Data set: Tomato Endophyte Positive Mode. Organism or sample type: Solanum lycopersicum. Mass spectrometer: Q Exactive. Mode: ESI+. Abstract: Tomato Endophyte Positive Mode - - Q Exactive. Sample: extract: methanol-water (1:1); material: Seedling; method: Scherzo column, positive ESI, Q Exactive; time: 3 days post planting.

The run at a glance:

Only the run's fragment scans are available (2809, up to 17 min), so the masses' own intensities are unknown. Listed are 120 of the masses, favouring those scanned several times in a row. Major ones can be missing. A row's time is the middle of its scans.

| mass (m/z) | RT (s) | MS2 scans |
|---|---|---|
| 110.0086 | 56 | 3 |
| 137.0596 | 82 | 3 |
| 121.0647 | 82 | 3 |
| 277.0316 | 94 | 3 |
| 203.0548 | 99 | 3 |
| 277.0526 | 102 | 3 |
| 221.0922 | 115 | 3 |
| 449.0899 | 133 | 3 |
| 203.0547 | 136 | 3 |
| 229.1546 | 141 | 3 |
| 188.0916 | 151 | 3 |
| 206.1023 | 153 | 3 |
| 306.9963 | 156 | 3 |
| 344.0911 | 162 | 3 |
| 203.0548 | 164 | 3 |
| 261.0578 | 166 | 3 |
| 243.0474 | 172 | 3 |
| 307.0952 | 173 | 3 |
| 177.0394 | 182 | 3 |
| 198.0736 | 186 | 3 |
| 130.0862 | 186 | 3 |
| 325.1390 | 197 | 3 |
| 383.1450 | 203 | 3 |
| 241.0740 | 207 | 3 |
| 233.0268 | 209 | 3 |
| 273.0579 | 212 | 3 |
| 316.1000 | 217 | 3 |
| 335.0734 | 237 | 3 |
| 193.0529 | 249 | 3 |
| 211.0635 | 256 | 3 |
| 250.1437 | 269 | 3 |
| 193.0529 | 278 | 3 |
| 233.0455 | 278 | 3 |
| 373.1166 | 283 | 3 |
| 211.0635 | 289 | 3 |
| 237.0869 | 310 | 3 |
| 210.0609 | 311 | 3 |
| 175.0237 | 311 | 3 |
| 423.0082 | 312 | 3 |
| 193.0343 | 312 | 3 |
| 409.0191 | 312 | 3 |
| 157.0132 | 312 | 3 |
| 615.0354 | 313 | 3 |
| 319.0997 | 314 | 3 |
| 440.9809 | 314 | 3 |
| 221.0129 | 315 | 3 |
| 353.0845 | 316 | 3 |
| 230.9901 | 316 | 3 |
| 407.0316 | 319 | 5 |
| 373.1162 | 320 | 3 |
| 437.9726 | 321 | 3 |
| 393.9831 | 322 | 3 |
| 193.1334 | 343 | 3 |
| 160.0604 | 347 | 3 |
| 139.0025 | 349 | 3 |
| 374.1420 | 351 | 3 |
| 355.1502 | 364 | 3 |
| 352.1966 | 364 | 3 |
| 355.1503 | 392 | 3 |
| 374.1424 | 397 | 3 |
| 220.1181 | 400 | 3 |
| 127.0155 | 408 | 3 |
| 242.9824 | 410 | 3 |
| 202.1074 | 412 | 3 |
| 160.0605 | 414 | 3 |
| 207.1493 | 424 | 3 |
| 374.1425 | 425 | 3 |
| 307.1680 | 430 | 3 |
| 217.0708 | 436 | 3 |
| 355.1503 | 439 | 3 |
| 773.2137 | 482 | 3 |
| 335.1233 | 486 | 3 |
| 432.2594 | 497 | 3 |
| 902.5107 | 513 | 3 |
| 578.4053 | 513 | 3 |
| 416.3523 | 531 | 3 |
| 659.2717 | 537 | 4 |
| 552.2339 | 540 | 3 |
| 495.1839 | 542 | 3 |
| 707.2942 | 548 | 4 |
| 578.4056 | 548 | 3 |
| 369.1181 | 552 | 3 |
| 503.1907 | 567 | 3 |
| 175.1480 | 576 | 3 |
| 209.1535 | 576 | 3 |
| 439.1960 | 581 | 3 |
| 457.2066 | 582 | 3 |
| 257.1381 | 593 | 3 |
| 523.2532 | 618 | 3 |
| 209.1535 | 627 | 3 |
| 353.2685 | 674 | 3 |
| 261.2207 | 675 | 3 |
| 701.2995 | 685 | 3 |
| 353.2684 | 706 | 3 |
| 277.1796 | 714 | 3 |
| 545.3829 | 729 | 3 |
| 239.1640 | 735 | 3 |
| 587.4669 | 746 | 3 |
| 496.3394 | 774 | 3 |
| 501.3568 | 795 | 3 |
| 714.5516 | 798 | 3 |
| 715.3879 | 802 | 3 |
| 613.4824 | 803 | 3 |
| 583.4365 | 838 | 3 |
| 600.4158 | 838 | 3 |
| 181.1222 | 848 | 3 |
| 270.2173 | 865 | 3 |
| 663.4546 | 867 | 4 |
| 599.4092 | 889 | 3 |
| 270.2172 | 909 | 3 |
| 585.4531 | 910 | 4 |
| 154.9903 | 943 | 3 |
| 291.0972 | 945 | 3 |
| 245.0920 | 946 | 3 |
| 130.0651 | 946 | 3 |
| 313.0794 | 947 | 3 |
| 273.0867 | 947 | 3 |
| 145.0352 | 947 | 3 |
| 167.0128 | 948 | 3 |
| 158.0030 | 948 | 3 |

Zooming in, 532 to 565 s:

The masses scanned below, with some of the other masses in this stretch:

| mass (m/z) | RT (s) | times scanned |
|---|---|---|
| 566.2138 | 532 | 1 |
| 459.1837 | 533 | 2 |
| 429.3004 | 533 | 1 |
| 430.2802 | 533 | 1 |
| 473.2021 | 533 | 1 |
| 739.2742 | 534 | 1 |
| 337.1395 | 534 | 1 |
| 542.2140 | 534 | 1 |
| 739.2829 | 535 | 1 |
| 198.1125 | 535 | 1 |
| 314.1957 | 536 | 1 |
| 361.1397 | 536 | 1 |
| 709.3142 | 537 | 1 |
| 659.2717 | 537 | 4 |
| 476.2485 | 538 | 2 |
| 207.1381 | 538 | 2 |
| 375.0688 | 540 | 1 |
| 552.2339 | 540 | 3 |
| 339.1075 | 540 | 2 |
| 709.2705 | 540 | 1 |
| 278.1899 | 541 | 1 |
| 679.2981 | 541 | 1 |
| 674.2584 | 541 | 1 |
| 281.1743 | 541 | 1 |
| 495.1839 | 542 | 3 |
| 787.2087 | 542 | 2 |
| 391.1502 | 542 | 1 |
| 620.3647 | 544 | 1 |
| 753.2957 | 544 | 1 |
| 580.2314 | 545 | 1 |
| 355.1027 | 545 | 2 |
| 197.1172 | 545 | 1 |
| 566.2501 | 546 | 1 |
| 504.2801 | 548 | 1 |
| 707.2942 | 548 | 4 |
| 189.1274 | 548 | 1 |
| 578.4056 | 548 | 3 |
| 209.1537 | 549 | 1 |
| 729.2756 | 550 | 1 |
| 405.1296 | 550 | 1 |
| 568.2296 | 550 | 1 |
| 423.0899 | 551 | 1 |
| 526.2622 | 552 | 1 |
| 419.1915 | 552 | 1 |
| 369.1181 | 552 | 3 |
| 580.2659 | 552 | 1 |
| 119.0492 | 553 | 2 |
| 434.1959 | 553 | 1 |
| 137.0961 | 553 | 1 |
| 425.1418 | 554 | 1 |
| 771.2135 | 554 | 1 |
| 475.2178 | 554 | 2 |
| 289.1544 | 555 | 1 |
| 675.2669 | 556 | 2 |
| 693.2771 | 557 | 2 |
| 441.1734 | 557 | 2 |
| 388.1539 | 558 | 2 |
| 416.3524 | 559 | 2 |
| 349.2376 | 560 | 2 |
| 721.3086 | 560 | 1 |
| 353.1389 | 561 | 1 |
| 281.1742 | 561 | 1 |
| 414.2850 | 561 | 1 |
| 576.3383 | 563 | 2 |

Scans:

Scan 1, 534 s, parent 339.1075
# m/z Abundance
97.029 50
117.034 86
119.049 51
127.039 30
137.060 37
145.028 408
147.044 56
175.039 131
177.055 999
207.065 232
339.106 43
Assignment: Ion formula C16H19O8+; adduct and structure open.
Peak assignments:
97.029 C5H5O2+
117.034 C8H5O+
119.049 C8H7O+
145.028 C9H5O2+
147.044 C9H7O2+
175.039 C10H7O3+
177.055 C10H9O3+
207.065 C11H11O4+
339.106 precursor

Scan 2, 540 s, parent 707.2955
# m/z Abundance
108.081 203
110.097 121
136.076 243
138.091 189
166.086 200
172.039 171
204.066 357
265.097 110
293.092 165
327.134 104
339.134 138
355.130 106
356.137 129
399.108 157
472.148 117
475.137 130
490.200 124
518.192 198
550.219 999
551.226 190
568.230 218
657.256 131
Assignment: Ion C36H43N4O11+, likely [M+H]+ of C36H42N4O11; structure open.
Peak assignments:
108.081 C7H10N+
110.097 C7H12N+
136.076 C8H10NO+
138.091 C8H12NO+
166.086 C9H12NO2+
172.039 C10H6NO2+
204.066 C11H10NO3+
265.097 C16H13N2O2+
293.092 C17H13N2O3+
327.134 C18H19N2O4+
339.134 C19H19N2O4+
355.130 C19H19N2O5+
356.137 C19H20N2O5+•
472.148 C23H24N2O9+•
490.200 C29H30O7+•
518.192 C28H28N3O7+
550.219 C29H32N3O8+
568.230 C29H34N3O9+
657.256 C35H37N4O9+

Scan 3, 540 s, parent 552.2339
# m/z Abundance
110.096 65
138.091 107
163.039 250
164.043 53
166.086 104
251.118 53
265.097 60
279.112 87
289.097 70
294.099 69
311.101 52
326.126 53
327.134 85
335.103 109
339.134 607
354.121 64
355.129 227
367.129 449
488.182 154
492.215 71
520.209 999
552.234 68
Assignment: Ion C29H34N3O8+, likely [M+H]+ of C29H33N3O8; structure open. Class: Tetrapyrroles and derivatives.
Peak assignments:
110.096 C7H12N+
138.091 C8H12NO+
163.039 C9H7O3+
166.086 C9H12NO2+
251.118 C16H15N2O+
265.097 C16H13N2O2+
279.112 C17H15N2O2+
289.097 C18H13N2O2+
311.101 C17H15N2O4+
327.134 C18H19N2O4+
335.103 C19H15N2O4+
339.134 C19H19N2O4+
355.129 C19H19N2O5+
367.129 C20H19N2O5+
488.182 C27H26N3O6+
520.209 C28H30N3O7+
552.234 precursor

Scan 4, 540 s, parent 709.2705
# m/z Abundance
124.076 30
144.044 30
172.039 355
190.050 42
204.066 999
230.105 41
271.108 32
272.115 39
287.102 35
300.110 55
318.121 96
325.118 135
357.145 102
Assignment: Ion formula probably C35H41N4O12+.
Peak assignments:
172.039 C10H6NO2+
190.050 C10H8NO3+
204.066 C11H10NO3+
325.118 C18H17N2O4+
357.145 C19H21N2O5+
Ranked candidates for C35H40N4O12 [M+H]+:
COC(=O)C1C(=O)c2c([nH]c(Cc3[nH]c(C=O)c(C)c3CCO)c2C)C1c1[nH]c(CC2NC(=O)C(C(O)CO)=C2C(=O)O)c(C)c1CCC(=O)O (in silico) (12%)
other (88%)

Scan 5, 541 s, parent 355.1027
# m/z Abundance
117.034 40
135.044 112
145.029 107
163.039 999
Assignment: C16H18O9, seen as [M+H]+. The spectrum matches Chlorogenic Acid, O=C(C=Cc1ccc(O)c(O)c1)OC1CC(O)(C(=O)O)CC(O)C1O (MSI level 2). Alternative with the same formula: Cryptochlorogenic acid (O=C(C=Cc1ccc(O)c(O)c1)OC1C(O)CC(O)(C(=O)O)CC1O).
Peak assignments:
117.034 C8H5O+
135.044 C8H7O2+
145.029 C9H5O2+
163.039 C9H7O3+

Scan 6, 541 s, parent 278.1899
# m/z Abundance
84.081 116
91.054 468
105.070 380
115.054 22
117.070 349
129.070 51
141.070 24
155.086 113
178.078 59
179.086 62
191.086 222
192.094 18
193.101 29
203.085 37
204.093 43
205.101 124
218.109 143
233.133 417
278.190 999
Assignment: Level 2: Amitriptyline | C20H23N | [M+H]+ | CN(C)CCC=C1c2ccccc2CCc2ccccc21.
Peak assignments:
84.081 C5H10N+
91.054 C7H7+ benzyl/tropylium
105.070 C8H9+
115.054 C9H7+
117.070 C9H9+
129.070 C10H9+
141.070 C11H9+
155.086 C12H11+
178.078 C14H10+•
179.086 C14H11+
191.086 C15H11+
193.101 C15H13+
205.101 C16H13+ (*C=C1c2ccccc2CCc2ccccc21)
218.109 C17H14+•
233.133 C18H17+
278.190 precursor

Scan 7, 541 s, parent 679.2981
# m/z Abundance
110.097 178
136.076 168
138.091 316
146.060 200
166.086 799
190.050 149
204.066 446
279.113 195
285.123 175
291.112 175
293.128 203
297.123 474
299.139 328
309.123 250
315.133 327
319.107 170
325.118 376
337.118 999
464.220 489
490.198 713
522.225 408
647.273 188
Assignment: Tentatively Hv-NCC-1, COC(=O)C1C(=O)c2c([nH]c(Cc3[nH]c(C=O)c(C)c3CCO)c2C)C1c1[nH]c(CC2NC(=O)C(C(O)CO)=C2C)c(C)c1CCC(=O)O (C35H42N4O10, [M+H]+).
Peak assignments:
110.097 C7H12N+
136.076 C8H10NO+
138.091 C8H12NO+
146.060 C9H8NO+
166.086 C9H12NO2+
190.050 C10H8NO3+
204.066 C11H10NO3+
279.113 C17H15N2O2+
285.123 C16H17N2O3+
291.112 C18H15N2O2+
293.128 C18H17N2O2+
297.123 C17H17N2O3+
299.139 C17H19N2O3+
309.123 C18H17N2O3+
315.133 C17H19N2O4+
319.107 C19H15N2O3+
325.118 C18H17N2O4+
337.118 C19H17N2O4+
490.198 C27H28N3O6+
522.225 C28H32N3O7+
647.273 C34H39N4O9+
Ranked candidates for C35H42N4O10 [M+H]+:
Hv-NCC-1, COC(=O)C1C(=O)c2c([nH]c(Cc3[nH]c(C=O)c(C)c3CCO)c2C)C1c1[nH]c(CC2NC(=O)C(C(O)CO)=C2C)c(C)c1CCC(=O)O (58%)
other (42%)

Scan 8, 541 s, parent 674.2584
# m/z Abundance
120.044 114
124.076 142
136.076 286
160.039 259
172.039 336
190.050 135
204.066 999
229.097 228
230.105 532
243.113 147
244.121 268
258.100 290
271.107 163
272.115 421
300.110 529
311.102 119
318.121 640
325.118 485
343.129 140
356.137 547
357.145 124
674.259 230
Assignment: By mass alone: 136.076 C8H10NO+, 124.076 C7H10NO+. Commonly read as 136.076 (tyrosine immonium), though other structures fit. No confident formula. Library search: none.

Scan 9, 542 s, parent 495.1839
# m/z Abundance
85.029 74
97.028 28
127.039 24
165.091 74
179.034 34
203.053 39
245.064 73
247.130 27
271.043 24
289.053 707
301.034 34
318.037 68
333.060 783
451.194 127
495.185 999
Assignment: Ion C22H32NaO11+, likely [M+Na]+ of C22H32O11; structure open.
Peak assignments:
85.029 C4H5O2+
165.091 C10H13O2+
179.034 C9H7O4+
203.053 C6H12NaO6+
245.064 C8H14NaO7+
289.053 C9H14NaO9+
451.194 C21H32NaO9+
495.185 precursor

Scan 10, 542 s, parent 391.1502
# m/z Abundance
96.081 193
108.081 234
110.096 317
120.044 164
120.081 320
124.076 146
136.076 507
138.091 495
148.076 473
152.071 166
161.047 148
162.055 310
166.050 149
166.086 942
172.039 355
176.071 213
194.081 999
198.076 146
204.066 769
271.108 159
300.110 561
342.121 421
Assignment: Formula candidates: C19H23N2O7+ 0.58. The first would be C19H22N2O7 as [M+H]+. Assuming C19H23N2O7+: fragments: 271.108 C15H15N2O3+, 204.066 C11H10NO3+, 198.076 C9H12NO4+, 194.081 C10H12NO3+, 176.071 C10H10NO2+, 172.039 C10H6NO2+, 166.086 C9H12NO2+, 166.050 C8H8NO3+, 162.055 C9H8NO2+, 152.071 C8H10NO2+, 148.076 C9H10NO+, 138.091 C8H12NO+, 136.076 C8H10NO+, 124.076 C7H10NO+, 120.081 C8H10N+, 120.044 C7H6NO+, 110.096 C7H12N+, 108.081 C7H10N+, 96.081 C6H10N+. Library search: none.

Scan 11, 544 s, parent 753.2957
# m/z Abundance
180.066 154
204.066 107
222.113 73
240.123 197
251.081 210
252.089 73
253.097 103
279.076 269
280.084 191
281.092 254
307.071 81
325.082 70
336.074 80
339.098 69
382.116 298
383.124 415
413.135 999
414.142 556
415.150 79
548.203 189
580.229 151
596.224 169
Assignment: Formula candidates: C30H50N4O16P+ 0.08. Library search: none.

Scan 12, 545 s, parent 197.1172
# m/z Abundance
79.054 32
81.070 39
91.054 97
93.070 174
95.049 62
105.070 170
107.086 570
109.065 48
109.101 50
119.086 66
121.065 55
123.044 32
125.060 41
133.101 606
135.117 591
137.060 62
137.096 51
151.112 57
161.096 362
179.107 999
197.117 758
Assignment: C11H16O3, seen as [M+H]+. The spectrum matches Loliolide, CC1(C)CC(O)CC2(C)OC(=O)C=C12 (MSI level 2). Stereochemistry is not determined. Compound class: Organoheterocyclic compounds > Benzofurans.
Peak assignments:
79.054 C6H7+
81.070 C6H9+
91.054 C7H7+
93.070 C7H9+
95.049 C6H7O+
105.070 C8H9+
107.086 C8H11+
109.065 C7H9O+
109.101 C8H13+
119.086 C9H11+
121.065 C8H9O+
123.044 C7H7O2+
133.101 C10H13+
135.117 C10H15+
137.060 C8H9O2+
137.096 C9H13O+
151.112 C10H15O+
161.096 C11H13O+
179.107 C11H15O2+
197.117 precursor

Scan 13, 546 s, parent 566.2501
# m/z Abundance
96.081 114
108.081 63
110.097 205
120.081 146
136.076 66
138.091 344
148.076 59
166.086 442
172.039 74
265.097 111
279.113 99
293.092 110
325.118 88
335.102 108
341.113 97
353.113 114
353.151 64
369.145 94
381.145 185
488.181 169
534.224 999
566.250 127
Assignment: Mass differences fit CH4O to 534.224. By mass alone: 138.091 C8H12NO+, 136.076 C8H10NO+, 120.081 C8H10N+, 110.097 C7H12N+, 108.081 C7H10N+, 96.081 C6H10N+. Formula candidates: C30H36N3O8+ 0.12. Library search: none.

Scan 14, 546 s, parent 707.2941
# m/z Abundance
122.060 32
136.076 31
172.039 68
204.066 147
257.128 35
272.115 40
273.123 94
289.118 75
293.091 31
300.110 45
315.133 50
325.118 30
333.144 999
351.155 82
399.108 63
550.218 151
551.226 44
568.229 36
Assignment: Ion C36H43N4O11+, likely [M+H]+ of C36H42N4O11; structure open. A better scan would help confirm this.
Peak assignments:
172.039 C10H6NO2+
204.066 C11H10NO3+
273.123 C15H17N2O3+
289.118 C15H17N2O4+
315.133 C17H19N2O4+
333.144 C17H21N2O5+
351.155 C17H23N2O6+
550.218 C29H32N3O8+

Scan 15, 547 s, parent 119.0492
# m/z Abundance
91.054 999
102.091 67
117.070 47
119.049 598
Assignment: Ion formula C8H7O+; adduct and structure open.
Peak assignments:
91.054 C7H7+
119.049 precursor

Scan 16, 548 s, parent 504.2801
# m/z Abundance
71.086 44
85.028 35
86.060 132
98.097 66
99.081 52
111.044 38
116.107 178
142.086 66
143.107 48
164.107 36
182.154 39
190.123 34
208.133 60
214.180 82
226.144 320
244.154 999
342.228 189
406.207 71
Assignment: Ion formula probably C24H42NO10+.
Peak assignments:
71.086 C5H11+
86.060 C4H8NO+
98.097 C6H12N+
99.081 C6H11O+
116.107 C6H14NO+
142.086 C7H12NO2+
143.107 C8H15O2+
208.133 C12H18NO2+
214.180 C12H24NO2+
226.144 C12H20NO3+
244.154 C12H22NO4+
342.228 C18H32NO5+
406.207 C18H32NO9+

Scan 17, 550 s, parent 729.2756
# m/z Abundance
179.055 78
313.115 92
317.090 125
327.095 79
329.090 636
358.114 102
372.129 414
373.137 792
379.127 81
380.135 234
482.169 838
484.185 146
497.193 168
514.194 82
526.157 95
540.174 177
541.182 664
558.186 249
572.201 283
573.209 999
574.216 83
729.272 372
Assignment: Comes out with scan 2, and together they fit one molecule, C36H42N4O11, as [M+H]+ there and [M+Na]+ here. So this ion is probably C36H42N4NaO11+.
Peak assignments:
179.055 C6H11O6+
317.090 C17H14N2NaO3+
329.090 C18H14N2NaO3+
358.114 C15H20NO9+
372.129 C16H22NO9+
373.137 C17H22N2NaO6+
379.127 C19H20N2NaO5+
380.135 C18H22NO8+
514.194 C27H29N3NaO6+
526.157 C27H25N3NaO7+
540.174 C28H27N3NaO7+
729.272 precursor

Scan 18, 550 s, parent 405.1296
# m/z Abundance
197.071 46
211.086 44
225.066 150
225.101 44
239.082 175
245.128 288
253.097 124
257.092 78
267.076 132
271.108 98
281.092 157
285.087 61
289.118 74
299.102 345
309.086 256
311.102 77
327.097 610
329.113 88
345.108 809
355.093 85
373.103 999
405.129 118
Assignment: Ion C19H21N2O8+, likely [M+H]+ of C19H20N2O8; structure open.
Peak assignments:
197.071 C12H9N2O+
211.086 C13H11N2O+
225.066 C13H9N2O2+
225.101 C14H13N2O+
239.082 C14H11N2O2+
245.128 C14H17N2O2+
253.097 C15H13N2O2+
257.092 C14H13N2O3+
267.076 C15H11N2O3+
271.108 C15H15N2O3+
281.092 C16H13N2O3+
285.087 C15H13N2O4+
289.118 C15H17N2O4+
299.102 C16H15N2O4+
309.086 C17H13N2O4+
311.102 C17H15N2O4+
327.097 C17H15N2O5+
329.113 C17H17N2O5+
345.108 C17H17N2O6+
355.093 C18H15N2O6+
373.103 C18H17N2O7+
405.129 precursor

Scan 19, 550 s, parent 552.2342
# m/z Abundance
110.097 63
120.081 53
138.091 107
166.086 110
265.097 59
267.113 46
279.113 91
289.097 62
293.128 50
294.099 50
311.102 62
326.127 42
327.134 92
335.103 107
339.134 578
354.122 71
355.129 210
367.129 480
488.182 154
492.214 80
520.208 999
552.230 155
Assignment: Ion C29H34N3O8+, likely [M+H]+ of C29H33N3O8; structure open. Class: Tetrapyrroles and derivatives.
Peak assignments:
110.097 C7H12N+
120.081 C8H10N+
138.091 C8H12NO+
166.086 C9H12NO2+
265.097 C16H13N2O2+
267.113 C16H15N2O2+
279.113 C17H15N2O2+
289.097 C18H13N2O2+
293.128 C18H17N2O2+
311.102 C17H15N2O4+
327.134 C18H19N2O4+
335.103 C19H15N2O4+
339.134 C19H19N2O4+
355.129 C19H19N2O5+
367.129 C20H19N2O5+
488.182 C27H26N3O6+
520.208 C28H30N3O7+
552.230 precursor

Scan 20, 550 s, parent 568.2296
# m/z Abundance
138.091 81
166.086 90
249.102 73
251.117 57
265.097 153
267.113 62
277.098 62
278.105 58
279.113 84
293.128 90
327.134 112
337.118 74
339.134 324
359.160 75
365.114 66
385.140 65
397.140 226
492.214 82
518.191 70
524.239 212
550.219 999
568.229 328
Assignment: Ion C29H34N3O9+, likely [M+H]+ of C29H33N3O9; structure open. Class: Tetrapyrroles and derivatives.
Peak assignments:
138.091 C8H12NO+
166.086 C9H12NO2+
249.102 C16H13N2O+
251.117 C16H15N2O+
265.097 C16H13N2O2+
267.113 C16H15N2O2+
277.098 C17H13N2O2+
279.113 C17H15N2O2+
293.128 C18H17N2O2+
327.134 C18H19N2O4+
337.118 C19H17N2O4+
339.134 C19H19N2O4+
359.160 C19H23N2O5+
365.114 C20H17N2O5+
385.140 C20H21N2O6+
397.140 C21H21N2O6+
492.214 C27H30N3O6+
518.191 C28H28N3O7+
524.239 C28H34N3O7+
550.219 C29H32N3O8+
568.229 precursor

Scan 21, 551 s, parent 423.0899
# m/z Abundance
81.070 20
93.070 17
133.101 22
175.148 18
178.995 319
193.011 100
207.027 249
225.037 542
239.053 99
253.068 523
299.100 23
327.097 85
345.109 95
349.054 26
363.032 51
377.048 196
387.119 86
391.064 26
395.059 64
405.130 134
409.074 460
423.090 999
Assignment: Ion C17H20NaO11+, likely [M+Na]+ of C17H20O11; structure open. Class: Carboxylic acids and derivatives.
Peak assignments:
178.995 C6H4NaO5+
193.011 C7H6NaO5+
207.027 C8H8NaO5+
225.037 C8H10NaO6+
239.053 C9H12NaO6+
253.068 C10H14NaO6+
349.054 C14H14NaO9+
363.032 C14H12NaO10+
377.048 C15H14NaO10+
391.064 C16H16NaO10+
395.059 C15H16NaO11+
409.074 C16H18NaO11+
423.090 precursor

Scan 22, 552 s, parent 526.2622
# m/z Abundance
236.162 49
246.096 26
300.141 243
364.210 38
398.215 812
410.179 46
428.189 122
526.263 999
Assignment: Ion formula probably C24H41NNaO10+. This ion alone may not settle the call.
Peak assignments:
236.162 C12H23NNaO2+
300.141 C12H23NNaO6+
364.210 C18H31NNaO5+
398.215 C18H33NNaO7+
410.179 C18H29NNaO8+
428.189 C18H31NNaO9+
526.263 precursor

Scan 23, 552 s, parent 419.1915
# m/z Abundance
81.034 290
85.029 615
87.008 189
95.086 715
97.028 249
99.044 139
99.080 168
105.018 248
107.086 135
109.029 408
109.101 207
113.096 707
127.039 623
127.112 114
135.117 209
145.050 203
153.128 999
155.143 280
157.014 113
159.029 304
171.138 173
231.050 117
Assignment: Ion formula C19H31O10+; adduct and structure open.
Peak assignments:
81.034 C5H5O+
85.029 C4H5O2+
87.008 C3H3O3+
95.086 C7H11+
97.028 C5H5O2+
99.044 C5H7O2+
99.080 C6H11O+
105.018 C3H5O4+
107.086 C8H11+
109.029 C6H5O2+
109.101 C8H13+
113.096 C7H13O+
127.039 C6H7O3+
127.112 C8H15O+
135.117 C10H15+
145.050 C6H9O4+
153.128 C10H17O+
155.143 C10H19O+
157.014 C6H5O5+
159.029 C6H7O5+
171.138 C10H19O2+
231.050 C9H11O7+

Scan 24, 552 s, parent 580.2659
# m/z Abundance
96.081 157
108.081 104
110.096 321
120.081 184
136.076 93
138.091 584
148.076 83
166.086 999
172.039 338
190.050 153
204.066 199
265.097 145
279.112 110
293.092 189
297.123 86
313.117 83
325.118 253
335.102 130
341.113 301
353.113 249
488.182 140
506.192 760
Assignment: Ion formula probably C31H38N3O8+.
Peak assignments:
96.081 C6H10N+
108.081 C7H10N+
110.096 C7H12N+
120.081 C8H10N+
136.076 C8H10NO+
138.091 C8H12NO+
148.076 C9H10NO+
166.086 C9H12NO2+
172.039 C10H6NO2+
190.050 C10H8NO3+
204.066 C11H10NO3+
265.097 C16H13N2O2+
279.112 C17H15N2O2+
293.092 C17H13N2O3+
297.123 C17H17N2O3+
313.117 C17H17N2O4+
325.118 C18H17N2O4+
335.102 C19H15N2O4+
341.113 C18H17N2O5+
353.113 C19H17N2O5+
488.182 C29H28O7+•
506.192 C27H28N3O7+

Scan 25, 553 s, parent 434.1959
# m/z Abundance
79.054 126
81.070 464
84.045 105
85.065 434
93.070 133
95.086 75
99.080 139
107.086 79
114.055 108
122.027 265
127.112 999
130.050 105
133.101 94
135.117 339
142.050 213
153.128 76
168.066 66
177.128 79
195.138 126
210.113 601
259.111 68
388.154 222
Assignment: Ion formula probably C21H33NNaO5S+. This ion alone may not settle the call.
Peak assignments:
79.054 C6H7+
81.070 C6H9+
84.045 C4H6NO+
85.065 C5H9O+
93.070 C7H9+
95.086 C7H11+
99.080 C6H11O+
107.086 C8H11+
114.055 C5H8NO2+
122.027 C3H8NO2S+
127.112 C8H15O+
130.050 C5H8NO3+
133.101 C10H13+
135.117 C10H15+
142.050 C6H8NO3+
153.128 C10H17O+
168.066 C8H10NO3+
177.128 C12H17O+
195.138 C12H19O2+
210.113 C11H16NO3+
388.154 C19H27NNaO4S+

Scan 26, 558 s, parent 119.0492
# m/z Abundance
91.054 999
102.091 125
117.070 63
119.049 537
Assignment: Ion formula C8H7O+; adduct and structure open.
Peak assignments:
91.054 C7H7+
119.049 precursor
Ranked candidates for C8H8O2 [M+H-H2O]+:
Phenylacetic acid, O=C(O)Cc1ccccc1 (25%)
other (75%)

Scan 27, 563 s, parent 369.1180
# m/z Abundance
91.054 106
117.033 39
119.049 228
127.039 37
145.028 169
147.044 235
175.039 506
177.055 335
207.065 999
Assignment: Ion formula C17H21O9+; adduct and structure open.
Peak assignments:
91.054 C7H7+
119.049 C8H7O+
145.028 C9H5O2+
147.044 C9H7O2+
175.039 C10H7O3+
177.055 C10H9O3+
207.065 C11H11O4+

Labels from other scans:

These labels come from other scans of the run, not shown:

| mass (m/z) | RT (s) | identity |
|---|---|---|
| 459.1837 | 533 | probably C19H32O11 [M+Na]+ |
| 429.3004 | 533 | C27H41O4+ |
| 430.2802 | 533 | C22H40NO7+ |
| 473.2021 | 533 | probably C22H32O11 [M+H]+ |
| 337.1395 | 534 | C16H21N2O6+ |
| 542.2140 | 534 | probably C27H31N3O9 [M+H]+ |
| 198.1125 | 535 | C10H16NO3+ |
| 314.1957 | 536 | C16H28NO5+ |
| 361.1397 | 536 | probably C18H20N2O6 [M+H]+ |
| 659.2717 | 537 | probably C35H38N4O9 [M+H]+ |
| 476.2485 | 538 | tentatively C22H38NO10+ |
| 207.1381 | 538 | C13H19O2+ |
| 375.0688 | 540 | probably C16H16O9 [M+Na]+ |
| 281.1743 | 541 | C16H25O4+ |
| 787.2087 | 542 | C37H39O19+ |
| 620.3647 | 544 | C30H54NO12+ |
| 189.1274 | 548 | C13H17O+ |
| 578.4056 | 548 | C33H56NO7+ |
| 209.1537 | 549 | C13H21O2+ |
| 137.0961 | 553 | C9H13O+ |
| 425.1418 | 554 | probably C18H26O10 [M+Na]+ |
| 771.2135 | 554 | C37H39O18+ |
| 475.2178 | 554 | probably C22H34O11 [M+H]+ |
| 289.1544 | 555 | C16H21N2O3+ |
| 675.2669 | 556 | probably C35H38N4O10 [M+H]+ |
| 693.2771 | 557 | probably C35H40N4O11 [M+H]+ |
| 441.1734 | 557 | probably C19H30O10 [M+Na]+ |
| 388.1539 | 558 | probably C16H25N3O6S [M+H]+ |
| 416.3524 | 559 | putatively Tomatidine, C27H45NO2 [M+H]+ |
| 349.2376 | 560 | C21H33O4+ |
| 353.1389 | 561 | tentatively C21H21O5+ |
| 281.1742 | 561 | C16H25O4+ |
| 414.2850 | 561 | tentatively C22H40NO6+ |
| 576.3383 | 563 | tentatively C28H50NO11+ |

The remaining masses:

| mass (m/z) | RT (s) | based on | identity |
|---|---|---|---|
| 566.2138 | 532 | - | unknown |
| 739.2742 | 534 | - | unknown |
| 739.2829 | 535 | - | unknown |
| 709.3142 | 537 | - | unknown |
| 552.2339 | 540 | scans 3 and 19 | probably C29H33N3O8 [M+H]+ |
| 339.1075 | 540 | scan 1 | C16H19O8+ |
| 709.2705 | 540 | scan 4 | tentatively C35H41N4O12+ |
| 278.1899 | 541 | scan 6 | putatively Amitriptyline, C20H23N [M+H]+ |
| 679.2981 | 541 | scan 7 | tentatively Hv-NCC-1, C35H42N4O10 [M+H]+ |
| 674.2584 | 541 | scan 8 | unknown |
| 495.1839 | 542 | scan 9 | probably C22H32O11 [M+Na]+ |
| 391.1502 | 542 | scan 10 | unknown |
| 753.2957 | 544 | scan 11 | unknown |
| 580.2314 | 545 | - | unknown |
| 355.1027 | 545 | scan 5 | putatively Chlorogenic Acid or an isomer, C16H18O9 [M+H]+ |
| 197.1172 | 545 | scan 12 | putatively Loliolide, C11H16O3 [M+H]+ |
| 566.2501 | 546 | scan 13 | unknown |
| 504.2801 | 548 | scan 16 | tentatively C24H42NO10+ |
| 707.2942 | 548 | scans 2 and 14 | probably C36H42N4O11 [M+H]+ |
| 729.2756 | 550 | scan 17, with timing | probably [M+Na]+ of the molecule that gives 707.2942 (C36H42N4O11) |
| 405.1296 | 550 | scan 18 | probably C19H20N2O8 [M+H]+ |
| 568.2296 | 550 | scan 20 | probably C29H33N3O9 [M+H]+ |
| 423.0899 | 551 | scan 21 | probably C17H20O11 [M+Na]+ |
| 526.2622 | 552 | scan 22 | tentatively C24H41NNaO10+ |
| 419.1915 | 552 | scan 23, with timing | probably [M+H]+ of the molecule that gives 441.1734 (C19H30O10) |
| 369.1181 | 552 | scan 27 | C17H21O9+ |
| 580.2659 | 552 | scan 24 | tentatively C31H38N3O8+ |
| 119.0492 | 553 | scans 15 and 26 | C8H7O+ |
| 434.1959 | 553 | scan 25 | tentatively C21H33NNaO5S+ |
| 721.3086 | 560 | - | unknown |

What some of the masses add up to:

- At 548 s, 2 masses probably come from one molecule, C36H42N4O11: 707.2942 [M+H]+ and 729.2756 [M+Na]+.
- At 557 s, 2 masses probably come from one molecule, C19H30O10: 441.1734 [M+Na]+ and 419.1915 [M+H]+.